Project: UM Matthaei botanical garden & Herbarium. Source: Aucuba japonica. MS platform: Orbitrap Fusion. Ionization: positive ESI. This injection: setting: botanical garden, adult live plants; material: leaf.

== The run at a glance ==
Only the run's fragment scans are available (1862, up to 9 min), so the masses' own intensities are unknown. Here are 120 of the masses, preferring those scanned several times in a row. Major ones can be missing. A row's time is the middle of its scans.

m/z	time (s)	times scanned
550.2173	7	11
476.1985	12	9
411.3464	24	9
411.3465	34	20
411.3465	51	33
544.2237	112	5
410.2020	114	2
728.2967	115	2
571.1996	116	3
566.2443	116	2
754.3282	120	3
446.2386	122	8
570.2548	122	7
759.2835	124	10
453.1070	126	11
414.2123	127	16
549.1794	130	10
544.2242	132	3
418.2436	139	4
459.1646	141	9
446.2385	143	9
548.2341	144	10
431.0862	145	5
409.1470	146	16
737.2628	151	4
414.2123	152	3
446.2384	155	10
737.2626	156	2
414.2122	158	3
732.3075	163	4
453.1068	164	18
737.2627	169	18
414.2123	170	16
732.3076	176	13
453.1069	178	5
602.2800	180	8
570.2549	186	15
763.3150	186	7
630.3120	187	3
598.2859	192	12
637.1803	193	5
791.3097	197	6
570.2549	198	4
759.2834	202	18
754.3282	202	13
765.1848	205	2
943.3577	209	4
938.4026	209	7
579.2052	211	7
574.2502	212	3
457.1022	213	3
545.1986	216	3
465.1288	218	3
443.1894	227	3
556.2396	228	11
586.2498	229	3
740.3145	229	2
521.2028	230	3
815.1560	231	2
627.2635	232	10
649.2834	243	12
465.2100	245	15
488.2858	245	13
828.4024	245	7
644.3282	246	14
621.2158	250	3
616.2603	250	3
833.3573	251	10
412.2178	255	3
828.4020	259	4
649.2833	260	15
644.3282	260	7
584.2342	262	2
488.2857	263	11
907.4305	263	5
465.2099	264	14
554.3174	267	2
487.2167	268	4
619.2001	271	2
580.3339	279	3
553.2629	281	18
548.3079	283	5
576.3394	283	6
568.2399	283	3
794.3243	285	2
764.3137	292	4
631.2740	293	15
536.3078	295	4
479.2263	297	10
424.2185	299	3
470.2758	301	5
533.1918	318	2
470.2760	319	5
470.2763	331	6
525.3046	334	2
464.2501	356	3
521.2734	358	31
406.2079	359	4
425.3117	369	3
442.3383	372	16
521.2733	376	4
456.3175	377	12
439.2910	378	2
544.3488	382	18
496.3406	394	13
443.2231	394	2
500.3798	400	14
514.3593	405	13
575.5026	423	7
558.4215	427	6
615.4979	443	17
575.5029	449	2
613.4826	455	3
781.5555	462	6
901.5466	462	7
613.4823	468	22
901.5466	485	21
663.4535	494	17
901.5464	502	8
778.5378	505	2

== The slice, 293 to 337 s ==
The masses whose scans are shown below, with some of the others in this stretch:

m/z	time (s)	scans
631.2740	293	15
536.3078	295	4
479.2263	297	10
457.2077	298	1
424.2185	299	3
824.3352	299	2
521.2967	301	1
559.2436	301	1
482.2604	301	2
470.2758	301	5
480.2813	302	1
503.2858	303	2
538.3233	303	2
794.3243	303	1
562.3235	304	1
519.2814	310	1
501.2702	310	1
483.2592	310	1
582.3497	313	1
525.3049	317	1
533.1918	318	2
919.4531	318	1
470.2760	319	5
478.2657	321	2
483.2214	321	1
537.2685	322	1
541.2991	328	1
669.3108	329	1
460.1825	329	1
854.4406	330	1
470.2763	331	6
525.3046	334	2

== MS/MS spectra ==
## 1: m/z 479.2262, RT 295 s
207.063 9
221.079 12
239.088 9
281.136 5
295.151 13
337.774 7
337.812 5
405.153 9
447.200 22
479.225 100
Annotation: Ion C23H36NaO9+, likely [M+Na]+ of C23H36O9; structure open. Estimated probability 0.71.
Peak formulas, by exact mass:
- 207.063 C9H12NaO4+
- 221.079 C10H14NaO4+
- 281.136 C13H22NaO5+
- 295.151 C14H24NaO5+
- 405.153 C19H26NaO8+ (C4H10O lost)
- 447.200 C22H32NaO8+ (CH4O lost)
- 479.225 C23H36NaO9+ precursor

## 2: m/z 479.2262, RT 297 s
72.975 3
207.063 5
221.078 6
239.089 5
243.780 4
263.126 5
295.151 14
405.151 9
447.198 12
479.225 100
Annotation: Ion C23H36NaO9+, likely [M+Na]+ of C23H36O9; structure open. Estimated probability 0.73.
Peak formulas, by exact mass:
- 207.063 C9H12NaO4+
- 221.078 C10H14NaO4+
- 239.089 C10H16NaO5+
- 263.126 C13H20NaO4+
- 295.151 C14H24NaO5+
- 405.151 C19H26NaO8+ (C4H10O lost)
- 447.198 C22H32NaO8+ (CH4O lost)
- 479.225 C23H36NaO9+ precursor

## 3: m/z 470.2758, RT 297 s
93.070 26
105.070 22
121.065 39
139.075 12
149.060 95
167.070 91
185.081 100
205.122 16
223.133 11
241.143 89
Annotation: Ion C24H40NO8+, likely [M+NH4]+ of C24H36O8; structure open. Estimated probability 0.77.
Peak formulas, by exact mass:
- 93.070 C7H9+
- 105.070 C8H9+
- 121.065 C8H9O+
- 139.075 C8H11O2+
- 149.060 C9H9O2+
- 167.070 C9H11O3+
- 185.081 C9H13O4+
- 205.122 C13H17O2+
- 223.133 C13H19O3+
- 241.143 C13H21O4+

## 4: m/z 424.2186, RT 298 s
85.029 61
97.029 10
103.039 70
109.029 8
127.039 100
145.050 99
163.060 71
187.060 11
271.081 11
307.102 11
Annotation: Ion C18H34NO10+, likely [M+NH4]+ of C18H30O10; structure open. Estimated probability 0.99.
Peak formulas, by exact mass:
- 85.029 C4H5O2+
- 97.029 C5H5O2+
- 103.039 C4H7O3+
- 109.029 C6H5O2+
- 127.039 C6H7O3+
- 145.050 C6H9O4+
- 163.060 C6H11O5+
- 187.060 C8H11O5+
- 307.102 C12H19O9+
Structure candidates for C18H30O10 [M+NH4]+, most likely first:
- CCC=CCCOC1OC(COC(=O)CC(C)(O)CC(=O)O)C(O)C(O)C1O (in silico) (0.16)
- none of these (0.84)

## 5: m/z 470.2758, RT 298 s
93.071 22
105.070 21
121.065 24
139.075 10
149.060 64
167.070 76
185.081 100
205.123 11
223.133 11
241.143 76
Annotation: Ion C24H40NO8+, likely [M+NH4]+ of C24H36O8; structure open. Estimated probability 0.77.
Peak formulas, by exact mass:
- 93.071 C7H9+
- 105.070 C8H9+
- 121.065 C8H9O+
- 139.075 C8H11O2+
- 149.060 C9H9O2+
- 167.070 C9H11O3+
- 185.081 C9H13O4+
- 205.123 C13H17O2+
- 223.133 C13H19O3+
- 241.143 C13H21O4+

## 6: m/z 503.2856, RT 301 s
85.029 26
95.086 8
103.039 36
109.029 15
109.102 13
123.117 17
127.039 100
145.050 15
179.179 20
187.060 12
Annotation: Ion formula C25H43O10+; adduct and structure open. Estimated probability 0.97.
Peak formulas, by exact mass:
- 85.029 C4H5O2+
- 95.086 C7H11+
- 103.039 C4H7O3+
- 109.029 C6H5O2+
- 109.102 C8H13+
- 123.117 C9H15+
- 127.039 C6H7O3+
- 145.050 C6H9O4+
- 179.179 C13H23+
- 187.060 C8H11O5+

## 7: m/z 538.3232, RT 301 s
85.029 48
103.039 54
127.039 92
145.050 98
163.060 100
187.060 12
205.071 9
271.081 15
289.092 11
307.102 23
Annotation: Ion C25H48NO11+, likely [M+NH4]+ of C25H44O11; structure open. Estimated probability 0.99.
Peak formulas, by exact mass:
- 85.029 C4H5O2+
- 103.039 C4H7O3+
- 127.039 C6H7O3+
- 145.050 C6H9O4+
- 163.060 C6H11O5+
- 187.060 C8H11O5+
- 205.071 C8H13O6+
- 271.081 C12H15O7+
- 289.092 C12H17O8+
- 307.102 C12H19O9+

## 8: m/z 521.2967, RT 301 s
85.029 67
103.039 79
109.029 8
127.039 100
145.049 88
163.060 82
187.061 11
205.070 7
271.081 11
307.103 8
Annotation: Elutes with scan 7, and the two masses fit one molecule, C25H44O11, as [M+NH4]+ there and [M+H]+ here. The ion is then C25H45O11+.
Peak formulas, by exact mass:
- 85.029 C4H5O2+
- 103.039 C4H7O3+
- 109.029 C6H5O2+
- 127.039 C6H7O3+
- 145.049 C6H9O4+
- 163.060 C6H11O5+
- 187.061 C8H11O5+
- 205.070 C8H13O6+
- 271.081 C12H15O7+
- 307.103 C12H19O9+

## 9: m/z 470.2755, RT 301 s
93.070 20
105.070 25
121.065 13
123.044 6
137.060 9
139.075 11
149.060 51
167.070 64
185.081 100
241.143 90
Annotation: Ion C24H40NO8+, likely [M+NH4]+ of C24H36O8; structure open. Estimated probability 0.77.
Peak formulas, by exact mass:
- 93.070 C7H9+
- 105.070 C8H9+
- 121.065 C8H9O+
- 123.044 C7H7O2+
- 137.060 C8H9O2+
- 139.075 C8H11O2+
- 149.060 C9H9O2+
- 167.070 C9H11O3+
- 185.081 C9H13O4+
- 241.143 C13H21O4+

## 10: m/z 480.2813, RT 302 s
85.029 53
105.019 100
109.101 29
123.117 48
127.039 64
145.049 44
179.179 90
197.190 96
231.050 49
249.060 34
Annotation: Ion C22H42NO10+, likely [M+NH4]+ of C22H38O10; structure open. Estimated probability 0.99.
Peak formulas, by exact mass:
- 85.029 C4H5O2+
- 105.019 C3H5O4+
- 109.101 C8H13+
- 123.117 C9H15+
- 127.039 C6H7O3+
- 145.049 C6H9O4+
- 179.179 C13H23+
- 197.190 C13H25O+
- 231.050 C9H11O7+
- 249.060 C9H13O8+

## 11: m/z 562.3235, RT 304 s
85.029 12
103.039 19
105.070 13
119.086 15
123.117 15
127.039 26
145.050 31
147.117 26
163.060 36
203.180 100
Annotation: Ion C27H48NO11+, likely [M+NH4]+ of C27H44O11; structure open. Estimated probability 0.97.
Peak formulas, by exact mass:
- 85.029 C4H5O2+
- 103.039 C4H7O3+
- 105.070 C8H9+
- 119.086 C9H11+
- 123.117 C9H15+
- 127.039 C6H7O3+
- 145.050 C6H9O4+
- 147.117 C11H15+
- 163.060 C6H11O5+
- 203.180 C15H23+

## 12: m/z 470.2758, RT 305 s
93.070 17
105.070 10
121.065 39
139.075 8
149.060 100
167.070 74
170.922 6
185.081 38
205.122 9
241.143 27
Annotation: Ion C24H40NO8+, likely [M+NH4]+ of C24H36O8; structure open. Estimated probability 0.85.
Peak formulas, by exact mass:
- 93.070 C7H9+
- 105.070 C8H9+
- 121.065 C8H9O+
- 139.075 C8H11O2+
- 149.060 C9H9O2+
- 167.070 C9H11O3+
- 185.081 C9H13O4+
- 205.122 C13H17O2+
- 241.143 C13H21O4+

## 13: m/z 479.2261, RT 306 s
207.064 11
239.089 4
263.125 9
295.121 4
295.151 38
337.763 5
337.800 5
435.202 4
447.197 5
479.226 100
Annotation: Best ion formula, uncertain: C25H35O9+. This scan alone may not settle the call.

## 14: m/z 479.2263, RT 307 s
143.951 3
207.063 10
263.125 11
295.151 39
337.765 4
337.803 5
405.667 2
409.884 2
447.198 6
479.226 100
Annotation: Best ion formula, uncertain: C25H35O9+. This scan alone may not settle the call.

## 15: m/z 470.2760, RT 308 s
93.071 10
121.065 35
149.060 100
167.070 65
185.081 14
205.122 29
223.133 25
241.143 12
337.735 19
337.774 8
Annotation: Ion C24H40NO8+, likely [M+NH4]+ of C24H36O8; structure open. Estimated probability 0.84.
Peak formulas, by exact mass:
- 93.071 C7H9+
- 121.065 C8H9O+
- 149.060 C9H9O2+
- 167.070 C9H11O3+
- 185.081 C9H13O4+
- 205.122 C13H17O2+
- 223.133 C13H19O3+
- 241.143 C13H21O4+

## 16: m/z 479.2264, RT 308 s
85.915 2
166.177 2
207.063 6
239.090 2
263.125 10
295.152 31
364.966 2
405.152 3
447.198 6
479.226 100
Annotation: Best ion formula, uncertain: C25H35O9+. This scan alone may not settle the call.

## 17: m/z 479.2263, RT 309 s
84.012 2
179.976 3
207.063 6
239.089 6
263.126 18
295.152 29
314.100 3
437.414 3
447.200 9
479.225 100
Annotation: Best ion formula, uncertain: C25H35O9+. This scan alone may not settle the call.

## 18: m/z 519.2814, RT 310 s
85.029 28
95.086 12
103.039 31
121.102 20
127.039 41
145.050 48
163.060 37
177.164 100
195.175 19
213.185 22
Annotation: Ion C25H43O11+, likely [M+H]+ of C25H42O11; structure open. Estimated probability 0.76.
Peak formulas, by exact mass:
- 85.029 C4H5O2+
- 95.086 C7H11+
- 103.039 C4H7O3+
- 121.102 C9H13+
- 127.039 C6H7O3+
- 145.050 C6H9O4+
- 163.060 C6H11O5+
- 177.164 C13H21+
- 195.175 C13H23O+
- 213.185 C13H25O2+

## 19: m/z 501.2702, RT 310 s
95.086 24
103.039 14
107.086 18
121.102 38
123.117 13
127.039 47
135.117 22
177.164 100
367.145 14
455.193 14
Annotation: Appears at about the same time as scan 18, and the two masses fit one molecule, C25H42O11, as [M+H]+ there and [M+H-H2O]+ here. The ion is then C25H41O10+.
Peak formulas, by exact mass:
- 95.086 C7H11+
- 103.039 C4H7O3+
- 107.086 C8H11+
- 121.102 C9H13+
- 123.117 C9H15+
- 127.039 C6H7O3+
- 135.117 C10H15+
- 177.164 C13H21+

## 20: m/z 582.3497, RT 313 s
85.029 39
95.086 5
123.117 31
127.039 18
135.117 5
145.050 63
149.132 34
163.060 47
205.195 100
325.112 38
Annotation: Ion C27H52NO12+, likely [M+NH4]+ of C27H48O12; structure open. Estimated probability 1.00.
Peak formulas, by exact mass:
- 85.029 C4H5O2+
- 95.086 C7H11+
- 123.117 C9H15+
- 127.039 C6H7O3+
- 135.117 C10H15+
- 145.050 C6H9O4+
- 149.132 C11H17+
- 163.060 C6H11O5+
- 205.195 C15H25+
- 325.112 C12H21O10+
Structure candidates for C27H48O12 [M+NH4]+, most likely first:
- Dendronobiloside a, CC(C)C1CCC2(C)C(COC3OC(CO)C(O)C(O)C3O)CCC2C1COC1OC(CO)C(O)C(O)C1O (0.39)
- none of these (0.61)

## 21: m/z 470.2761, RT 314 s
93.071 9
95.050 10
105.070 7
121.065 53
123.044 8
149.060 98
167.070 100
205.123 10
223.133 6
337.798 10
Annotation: Ion C24H40NO8+, likely [M+NH4]+ of C24H36O8; structure open. Estimated probability 0.87.
Peak formulas, by exact mass:
- 93.071 C7H9+
- 95.050 C6H7O+
- 105.070 C8H9+
- 121.065 C8H9O+
- 123.044 C7H7O2+
- 149.060 C9H9O2+
- 167.070 C9H11O3+
- 205.123 C13H17O2+
- 223.133 C13H19O3+

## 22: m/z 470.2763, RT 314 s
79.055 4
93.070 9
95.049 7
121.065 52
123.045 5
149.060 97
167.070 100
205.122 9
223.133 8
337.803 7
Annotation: Ion C24H40NO8+, likely [M+NH4]+ of C24H36O8; structure open. Estimated probability 0.86.
Peak formulas, by exact mass:
- 79.055 C6H7+
- 93.070 C7H9+
- 95.049 C6H7O+
- 121.065 C8H9O+
- 123.045 C7H7O2+
- 149.060 C9H9O2+
- 167.070 C9H11O3+
- 205.122 C13H17O2+
- 223.133 C13H19O3+

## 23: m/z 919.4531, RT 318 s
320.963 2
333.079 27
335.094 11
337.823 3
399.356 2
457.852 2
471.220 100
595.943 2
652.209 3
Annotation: Ion C42H72NaO20+, likely [2M+Na]+ of C21H36O10; structure open. This ion alone may not settle the call. Estimated probability 0.76.
Peak formulas, by exact mass:
- 333.079 C11H18NaO10+
- 335.094 C11H20NaO10+
- 471.220 C21H36NaO10+

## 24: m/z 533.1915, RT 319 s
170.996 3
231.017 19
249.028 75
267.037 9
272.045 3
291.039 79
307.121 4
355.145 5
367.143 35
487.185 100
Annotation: Mass differences fit CH2O2 to 487.185. Ranked ion formulas (unconfirmed): C29H29N2O8+, score 0.39.

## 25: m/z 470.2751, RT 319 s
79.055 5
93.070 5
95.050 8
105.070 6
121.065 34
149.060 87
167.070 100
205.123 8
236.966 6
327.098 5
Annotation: Ion C24H40NO8+, likely [M+NH4]+ of C24H36O8; structure open. Estimated probability 0.87.
Peak formulas, by exact mass:
- 79.055 C6H7+
- 93.070 C7H9+
- 95.050 C6H7O+
- 105.070 C8H9+
- 121.065 C8H9O+
- 149.060 C9H9O2+
- 167.070 C9H11O3+
- 205.123 C13H17O2+

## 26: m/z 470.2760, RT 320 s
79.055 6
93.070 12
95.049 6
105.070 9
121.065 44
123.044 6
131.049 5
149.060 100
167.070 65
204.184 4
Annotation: Ion C24H40NO8+, likely [M+NH4]+ of C24H36O8; structure open. Estimated probability 0.87.
Peak formulas, by exact mass:
- 79.055 C6H7+
- 93.070 C7H9+
- 95.049 C6H7O+
- 105.070 C8H9+
- 121.065 C8H9O+
- 123.044 C7H7O2+
- 131.049 C9H7O+
- 149.060 C9H9O2+
- 167.070 C9H11O3+

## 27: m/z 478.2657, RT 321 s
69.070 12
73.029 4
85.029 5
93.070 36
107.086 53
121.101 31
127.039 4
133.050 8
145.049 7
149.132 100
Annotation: Ion C22H40NO10+, likely [M+NH4]+ of C22H36O10; structure open. Estimated probability 0.96.
Peak formulas, by exact mass:
- 69.070 C5H9+
- 85.029 C4H5O2+
- 93.070 C7H9+
- 107.086 C8H11+
- 121.101 C9H13+
- 133.050 C5H9O4+
- 145.049 C6H9O4+
- 149.132 C11H17+

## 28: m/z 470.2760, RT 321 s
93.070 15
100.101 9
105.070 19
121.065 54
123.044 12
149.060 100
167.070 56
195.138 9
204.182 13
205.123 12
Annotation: Ion C24H40NO8+, likely [M+NH4]+ of C24H36O8; structure open. Estimated probability 0.85.
Peak formulas, by exact mass:
- 93.070 C7H9+
- 105.070 C8H9+
- 121.065 C8H9O+
- 123.044 C7H7O2+
- 149.060 C9H9O2+
- 167.070 C9H11O3+
- 195.138 C12H19O2+
- 205.123 C13H17O2+

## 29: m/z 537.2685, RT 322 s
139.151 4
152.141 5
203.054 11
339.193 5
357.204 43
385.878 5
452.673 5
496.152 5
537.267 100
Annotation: Best ion formula, uncertain: C26H42NaO10+. Estimated probability 0.71.
Peak formulas, by exact mass:
- 203.054 C6H12NaO6+
- 339.193 C20H28NaO3+
- 357.204 C20H30NaO4+
- 537.267 C26H42NaO10+ precursor
Structure candidates for C26H42O10 [M+Na]+, most likely first:
- CC(COC1OC(CO)C(O)C(O)C1O)C1CC2C3(C)CC4(O)OC(C5C3CCC5(C)O)C2(O)C14C (0.11)
- CC1(OC2OC(CO)C(O)C(O)C2O)CC23CC1CC=C2C(C)(O)C1CC(O)C(C)(C)C1(O)C(O)C3 (0.06)
- none of these (0.83)

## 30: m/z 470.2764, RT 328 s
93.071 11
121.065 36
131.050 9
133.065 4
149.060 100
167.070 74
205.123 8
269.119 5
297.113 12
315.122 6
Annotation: Ion C24H40NO8+, likely [M+NH4]+ of C24H36O8; structure open. Estimated probability 0.87.
Peak formulas, by exact mass:
- 93.071 C7H9+
- 121.065 C8H9O+
- 131.050 C9H7O+
- 133.065 C9H9O+
- 149.060 C9H9O2+
- 167.070 C9H11O3+
- 205.123 C13H17O2+

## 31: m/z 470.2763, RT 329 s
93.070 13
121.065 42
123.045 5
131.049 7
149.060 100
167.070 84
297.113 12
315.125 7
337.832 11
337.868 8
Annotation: Ion C24H40NO8+, likely [M+NH4]+ of C24H36O8; structure open. Estimated probability 0.86.
Peak formulas, by exact mass:
- 93.070 C7H9+
- 121.065 C8H9O+
- 123.045 C7H7O2+
- 131.049 C9H7O+
- 149.060 C9H9O2+
- 167.070 C9H11O3+

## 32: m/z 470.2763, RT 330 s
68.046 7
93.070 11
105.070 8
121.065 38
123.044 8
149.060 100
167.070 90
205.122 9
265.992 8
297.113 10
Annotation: Ion C24H40NO8+, likely [M+NH4]+ of C24H36O8; structure open. Estimated probability 0.87.
Peak formulas, by exact mass:
- 93.070 C7H9+
- 105.070 C8H9+
- 121.065 C8H9O+
- 123.044 C7H7O2+
- 149.060 C9H9O2+
- 167.070 C9H11O3+
- 205.122 C13H17O2+

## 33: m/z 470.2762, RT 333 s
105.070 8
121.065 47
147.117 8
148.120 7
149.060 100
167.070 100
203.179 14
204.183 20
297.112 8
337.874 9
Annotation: Ion C24H40NO8+, likely [M+NH4]+ of C24H36O8; structure open. Estimated probability 0.85.
Peak formulas, by exact mass:
- 105.070 C8H9+
- 121.065 C8H9O+
- 147.117 C11H15+
- 149.060 C9H9O2+
- 167.070 C9H11O3+
- 203.179 C15H23+

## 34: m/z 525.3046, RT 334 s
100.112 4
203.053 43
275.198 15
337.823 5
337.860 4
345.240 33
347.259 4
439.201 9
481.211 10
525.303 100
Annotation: Best ion formula, uncertain: C26H46NaO9+. This spectrum alone may not be enough to confirm it. Estimated probability 0.76.
Peak formulas, by exact mass:
- 203.053 C6H12NaO6+
- 275.198 C16H28NaO2+
- 345.240 C20H34NaO3+
- 347.259 C22H35O3+
- 525.303 C26H46NaO9+ precursor

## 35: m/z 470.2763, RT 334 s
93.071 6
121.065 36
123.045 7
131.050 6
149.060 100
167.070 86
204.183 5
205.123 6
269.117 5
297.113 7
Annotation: Ion C24H40NO8+, likely [M+NH4]+ of C24H36O8; structure open. Estimated probability 0.87.
Peak formulas, by exact mass:
- 93.071 C7H9+
- 121.065 C8H9O+
- 123.045 C7H7O2+
- 131.050 C9H7O+
- 149.060 C9H9O2+
- 167.070 C9H11O3+
- 205.123 C13H17O2+

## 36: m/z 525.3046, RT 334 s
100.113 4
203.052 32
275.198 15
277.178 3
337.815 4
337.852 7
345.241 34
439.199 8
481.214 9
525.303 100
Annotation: Mass differences fit C6H12O6 to 345.241. Small ions: 100.113 C6H14N+.

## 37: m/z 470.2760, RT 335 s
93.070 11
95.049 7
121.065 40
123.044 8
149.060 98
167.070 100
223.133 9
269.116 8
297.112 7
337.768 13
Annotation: Ion C24H40NO8+, likely [M+NH4]+ of C24H36O8; structure open. Estimated probability 0.86.
Peak formulas, by exact mass:
- 93.070 C7H9+
- 95.049 C6H7O+
- 121.065 C8H9O+
- 123.044 C7H7O2+
- 149.060 C9H9O2+
- 167.070 C9H11O3+
- 223.133 C13H19O3+

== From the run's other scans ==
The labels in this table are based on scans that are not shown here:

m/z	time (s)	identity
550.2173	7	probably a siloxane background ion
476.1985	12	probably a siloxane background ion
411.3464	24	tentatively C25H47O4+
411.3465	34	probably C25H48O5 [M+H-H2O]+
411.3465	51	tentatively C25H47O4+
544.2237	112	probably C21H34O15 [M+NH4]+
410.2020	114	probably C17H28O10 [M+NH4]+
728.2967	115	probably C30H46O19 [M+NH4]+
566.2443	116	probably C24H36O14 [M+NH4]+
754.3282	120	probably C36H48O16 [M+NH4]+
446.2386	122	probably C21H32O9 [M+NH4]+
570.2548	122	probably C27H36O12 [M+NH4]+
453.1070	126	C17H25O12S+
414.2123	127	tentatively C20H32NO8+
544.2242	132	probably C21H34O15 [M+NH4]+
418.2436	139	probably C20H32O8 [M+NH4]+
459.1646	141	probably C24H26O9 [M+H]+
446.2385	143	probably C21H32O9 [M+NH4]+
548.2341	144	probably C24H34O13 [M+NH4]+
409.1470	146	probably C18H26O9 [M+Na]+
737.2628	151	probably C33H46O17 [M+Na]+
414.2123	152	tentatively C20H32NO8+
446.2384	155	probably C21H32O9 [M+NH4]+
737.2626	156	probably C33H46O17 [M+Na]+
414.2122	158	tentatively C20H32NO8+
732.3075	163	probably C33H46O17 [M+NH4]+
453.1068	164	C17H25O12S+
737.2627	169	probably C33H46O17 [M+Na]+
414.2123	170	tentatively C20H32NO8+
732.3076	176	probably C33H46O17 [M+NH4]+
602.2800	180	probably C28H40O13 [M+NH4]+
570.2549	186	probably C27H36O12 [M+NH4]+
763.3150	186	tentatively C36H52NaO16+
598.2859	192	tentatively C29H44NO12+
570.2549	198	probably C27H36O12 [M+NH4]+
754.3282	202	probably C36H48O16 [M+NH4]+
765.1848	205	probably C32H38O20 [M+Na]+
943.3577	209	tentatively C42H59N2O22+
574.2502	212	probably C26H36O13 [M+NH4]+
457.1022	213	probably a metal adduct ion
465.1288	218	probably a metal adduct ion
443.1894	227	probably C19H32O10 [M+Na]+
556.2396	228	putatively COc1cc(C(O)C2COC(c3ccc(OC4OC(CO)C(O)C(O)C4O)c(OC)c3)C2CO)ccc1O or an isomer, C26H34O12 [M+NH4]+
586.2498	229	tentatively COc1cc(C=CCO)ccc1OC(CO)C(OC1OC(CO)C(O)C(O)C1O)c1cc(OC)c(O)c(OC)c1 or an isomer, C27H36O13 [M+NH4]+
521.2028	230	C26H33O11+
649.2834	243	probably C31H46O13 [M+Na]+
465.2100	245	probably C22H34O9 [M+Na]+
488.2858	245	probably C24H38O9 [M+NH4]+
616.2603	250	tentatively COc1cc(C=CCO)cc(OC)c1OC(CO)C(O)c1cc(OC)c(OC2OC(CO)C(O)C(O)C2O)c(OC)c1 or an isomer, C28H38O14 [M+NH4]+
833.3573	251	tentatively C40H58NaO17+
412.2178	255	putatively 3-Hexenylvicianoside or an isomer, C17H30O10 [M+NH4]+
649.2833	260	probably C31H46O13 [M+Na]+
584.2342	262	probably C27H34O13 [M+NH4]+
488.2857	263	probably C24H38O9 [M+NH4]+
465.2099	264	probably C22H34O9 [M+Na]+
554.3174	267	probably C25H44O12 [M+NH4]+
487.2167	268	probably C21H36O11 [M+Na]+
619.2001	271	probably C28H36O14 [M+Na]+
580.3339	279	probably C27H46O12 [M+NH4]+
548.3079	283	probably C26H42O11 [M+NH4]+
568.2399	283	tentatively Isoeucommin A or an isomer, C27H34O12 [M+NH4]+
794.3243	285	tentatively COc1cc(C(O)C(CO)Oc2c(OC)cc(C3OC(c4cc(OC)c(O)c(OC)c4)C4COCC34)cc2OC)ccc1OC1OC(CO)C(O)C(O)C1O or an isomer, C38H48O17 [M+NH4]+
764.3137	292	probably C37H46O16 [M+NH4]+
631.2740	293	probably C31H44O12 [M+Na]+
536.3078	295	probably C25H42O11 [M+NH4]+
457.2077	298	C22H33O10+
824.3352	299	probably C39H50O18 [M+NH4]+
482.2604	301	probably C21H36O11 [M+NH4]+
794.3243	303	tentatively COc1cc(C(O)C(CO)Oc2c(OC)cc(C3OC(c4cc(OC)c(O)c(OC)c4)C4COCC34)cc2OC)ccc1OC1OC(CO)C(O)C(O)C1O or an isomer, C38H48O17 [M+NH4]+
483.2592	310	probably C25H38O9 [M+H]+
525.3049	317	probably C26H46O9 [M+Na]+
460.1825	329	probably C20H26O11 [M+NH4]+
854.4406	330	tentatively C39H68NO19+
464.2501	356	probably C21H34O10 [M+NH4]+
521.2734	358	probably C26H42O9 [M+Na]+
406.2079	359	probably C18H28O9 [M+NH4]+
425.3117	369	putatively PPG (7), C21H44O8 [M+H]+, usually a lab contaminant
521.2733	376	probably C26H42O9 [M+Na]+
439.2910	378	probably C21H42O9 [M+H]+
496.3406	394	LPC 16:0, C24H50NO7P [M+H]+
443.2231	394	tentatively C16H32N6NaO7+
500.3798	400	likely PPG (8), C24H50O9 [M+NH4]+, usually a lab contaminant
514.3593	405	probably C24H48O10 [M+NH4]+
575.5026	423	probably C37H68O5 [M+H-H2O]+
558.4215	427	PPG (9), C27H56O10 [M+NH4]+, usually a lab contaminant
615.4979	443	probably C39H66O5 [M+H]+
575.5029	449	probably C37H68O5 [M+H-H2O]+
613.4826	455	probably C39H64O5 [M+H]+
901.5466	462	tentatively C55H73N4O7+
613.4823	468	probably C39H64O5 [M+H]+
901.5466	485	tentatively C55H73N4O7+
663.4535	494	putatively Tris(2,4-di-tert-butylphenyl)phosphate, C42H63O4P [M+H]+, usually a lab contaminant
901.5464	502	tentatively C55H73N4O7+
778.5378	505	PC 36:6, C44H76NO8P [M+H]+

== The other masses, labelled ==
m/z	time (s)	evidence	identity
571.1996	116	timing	probably [M+Na]+ of the molecule that gives 566.2443 (C24H36O14)
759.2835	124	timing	probably [M+Na]+ of the molecule that gives 754.3282 (C36H48O16)
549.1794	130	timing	probably [M+Na]+ of the molecule that gives 544.2242 (C21H34O15)
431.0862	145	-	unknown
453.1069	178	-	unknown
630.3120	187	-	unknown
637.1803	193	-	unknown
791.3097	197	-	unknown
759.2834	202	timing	probably [M+Na]+ of the molecule that gives 754.3282 (C36H48O16)
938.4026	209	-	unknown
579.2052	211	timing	probably [M+Na]+ of the molecule that gives 574.2502 (C26H36O13)
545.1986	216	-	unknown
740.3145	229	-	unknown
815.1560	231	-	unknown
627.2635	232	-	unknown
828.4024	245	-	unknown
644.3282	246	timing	probably [M+NH4]+ of the molecule that gives 649.2834 (C31H46O13)
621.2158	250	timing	probably [M+Na]+ of the molecule that gives 616.2603 (C28H38O14)
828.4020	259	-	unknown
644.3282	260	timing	probably [M+NH4]+ of the molecule that gives 649.2833 (C31H46O13)
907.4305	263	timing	probably [2M+Na]+ of the molecule that gives 465.2099 (C22H34O9)
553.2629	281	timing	probably [M+Na]+ of the molecule that gives 548.3079 (C26H42O11)
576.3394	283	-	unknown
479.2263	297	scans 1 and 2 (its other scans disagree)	probably C23H36O9 [M+Na]+
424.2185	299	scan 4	probably C18H30O10 [M+NH4]+
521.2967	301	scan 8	probably C25H44O11 [M+H]+
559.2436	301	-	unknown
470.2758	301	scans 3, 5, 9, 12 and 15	probably C24H36O8 [M+NH4]+
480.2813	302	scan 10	probably C22H38O10 [M+NH4]+
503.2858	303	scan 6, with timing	probably [M+H-H2O]+ of the molecule that gives 521.2967 (C25H44O11)
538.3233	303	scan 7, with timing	probably [M+NH4]+ of the molecule that gives 521.2967 (C25H44O11)
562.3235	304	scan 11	probably C27H44O11 [M+NH4]+
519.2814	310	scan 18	probably C25H42O11 [M+H]+
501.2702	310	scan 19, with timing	probably [M+H-H2O]+ of the molecule that gives 519.2814 (C25H42O11)
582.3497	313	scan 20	probably C27H48O12 [M+NH4]+
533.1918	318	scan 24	unknown
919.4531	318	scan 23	probably C21H36O10 [2M+Na]+
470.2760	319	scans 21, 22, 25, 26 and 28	probably C24H36O8 [M+NH4]+
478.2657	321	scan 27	probably C22H36O10 [M+NH4]+
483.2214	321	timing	probably [M+Na]+ of the molecule that gives 478.2657 (C22H36O10)
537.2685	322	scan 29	tentatively C26H42NaO10+
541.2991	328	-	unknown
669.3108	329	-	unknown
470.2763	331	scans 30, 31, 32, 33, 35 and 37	probably C24H36O8 [M+NH4]+
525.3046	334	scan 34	tentatively C26H46NaO9+
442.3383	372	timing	probably [M+NH4]+ of the molecule that gives 425.3117 (putatively PPG (7)), usually a lab contaminant
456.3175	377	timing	probably [M+NH4]+ of the molecule that gives 439.2910 (C21H42O9)
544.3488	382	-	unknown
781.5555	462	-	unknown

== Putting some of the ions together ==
- At 116 s, 2 masses probably come from one molecule, C24H36O14: 566.2443 [M+NH4]+ and 571.1996 [M+Na]+.
- At 120 s, 2 masses probably come from one molecule, C36H48O16: 754.3282 [M+NH4]+ and 759.2835 [M+Na]+.
- At 132 s, 2 masses probably come from one molecule, C21H34O15: 544.2242 [M+NH4]+ and 549.1794 [M+Na]+.
- At 202 s, 2 masses probably come from one molecule, C36H48O16: 754.3282 [M+NH4]+ and 759.2834 [M+Na]+.
- At 212 s, 2 masses probably come from one molecule, C26H36O13: 574.2502 [M+NH4]+ and 579.2052 [M+Na]+.
- At 243 s, 2 masses probably come from one molecule, C31H46O13: 649.2834 [M+Na]+ and 644.3282 [M+NH4]+.
- At 250 s, 2 masses probably come from one molecule, tentatively COc1cc(C=CCO)cc(OC)c1OC(CO)C(O)c1cc(OC)c(OC2OC(CO)C(O)C(O)C2O)c(OC)c1 or an isomer (C28H38O14): 616.2603 [M+NH4]+ and 621.2158 [M+Na]+.
- At 260 s, 2 masses probably come from one molecule, C31H46O13: 649.2833 [M+Na]+ and 644.3282 [M+NH4]+.
- At 264 s, 2 masses probably come from one molecule, C22H34O9: 465.2099 [M+Na]+ and 907.4305 [2M+Na]+.
- At 283 s, 2 masses probably come from one molecule, C26H42O11: 548.3079 [M+NH4]+ and 553.2629 [M+Na]+.
- At 301 s, 3 masses probably come from one molecule, C25H44O11: 521.2967 [M+H]+, 538.3233 [M+NH4]+ and 503.2858 [M+H-H2O]+.
- At 310 s, 2 masses probably come from one molecule, C25H42O11: 519.2814 [M+H]+ and 501.2702 [M+H-H2O]+.
- At 321 s, 2 masses probably come from one molecule, C22H36O10: 478.2657 [M+NH4]+ and 483.2214 [M+Na]+.
- At 369 s, 2 masses probably come from one molecule, putatively PPG (7) (C21H44O8), usually a lab contaminant: 425.3117 [M+H]+ and 442.3383 [M+NH4]+.
- At 378 s, 2 masses probably come from one molecule, C21H42O9: 439.2910 [M+H]+ and 456.3175 [M+NH4]+.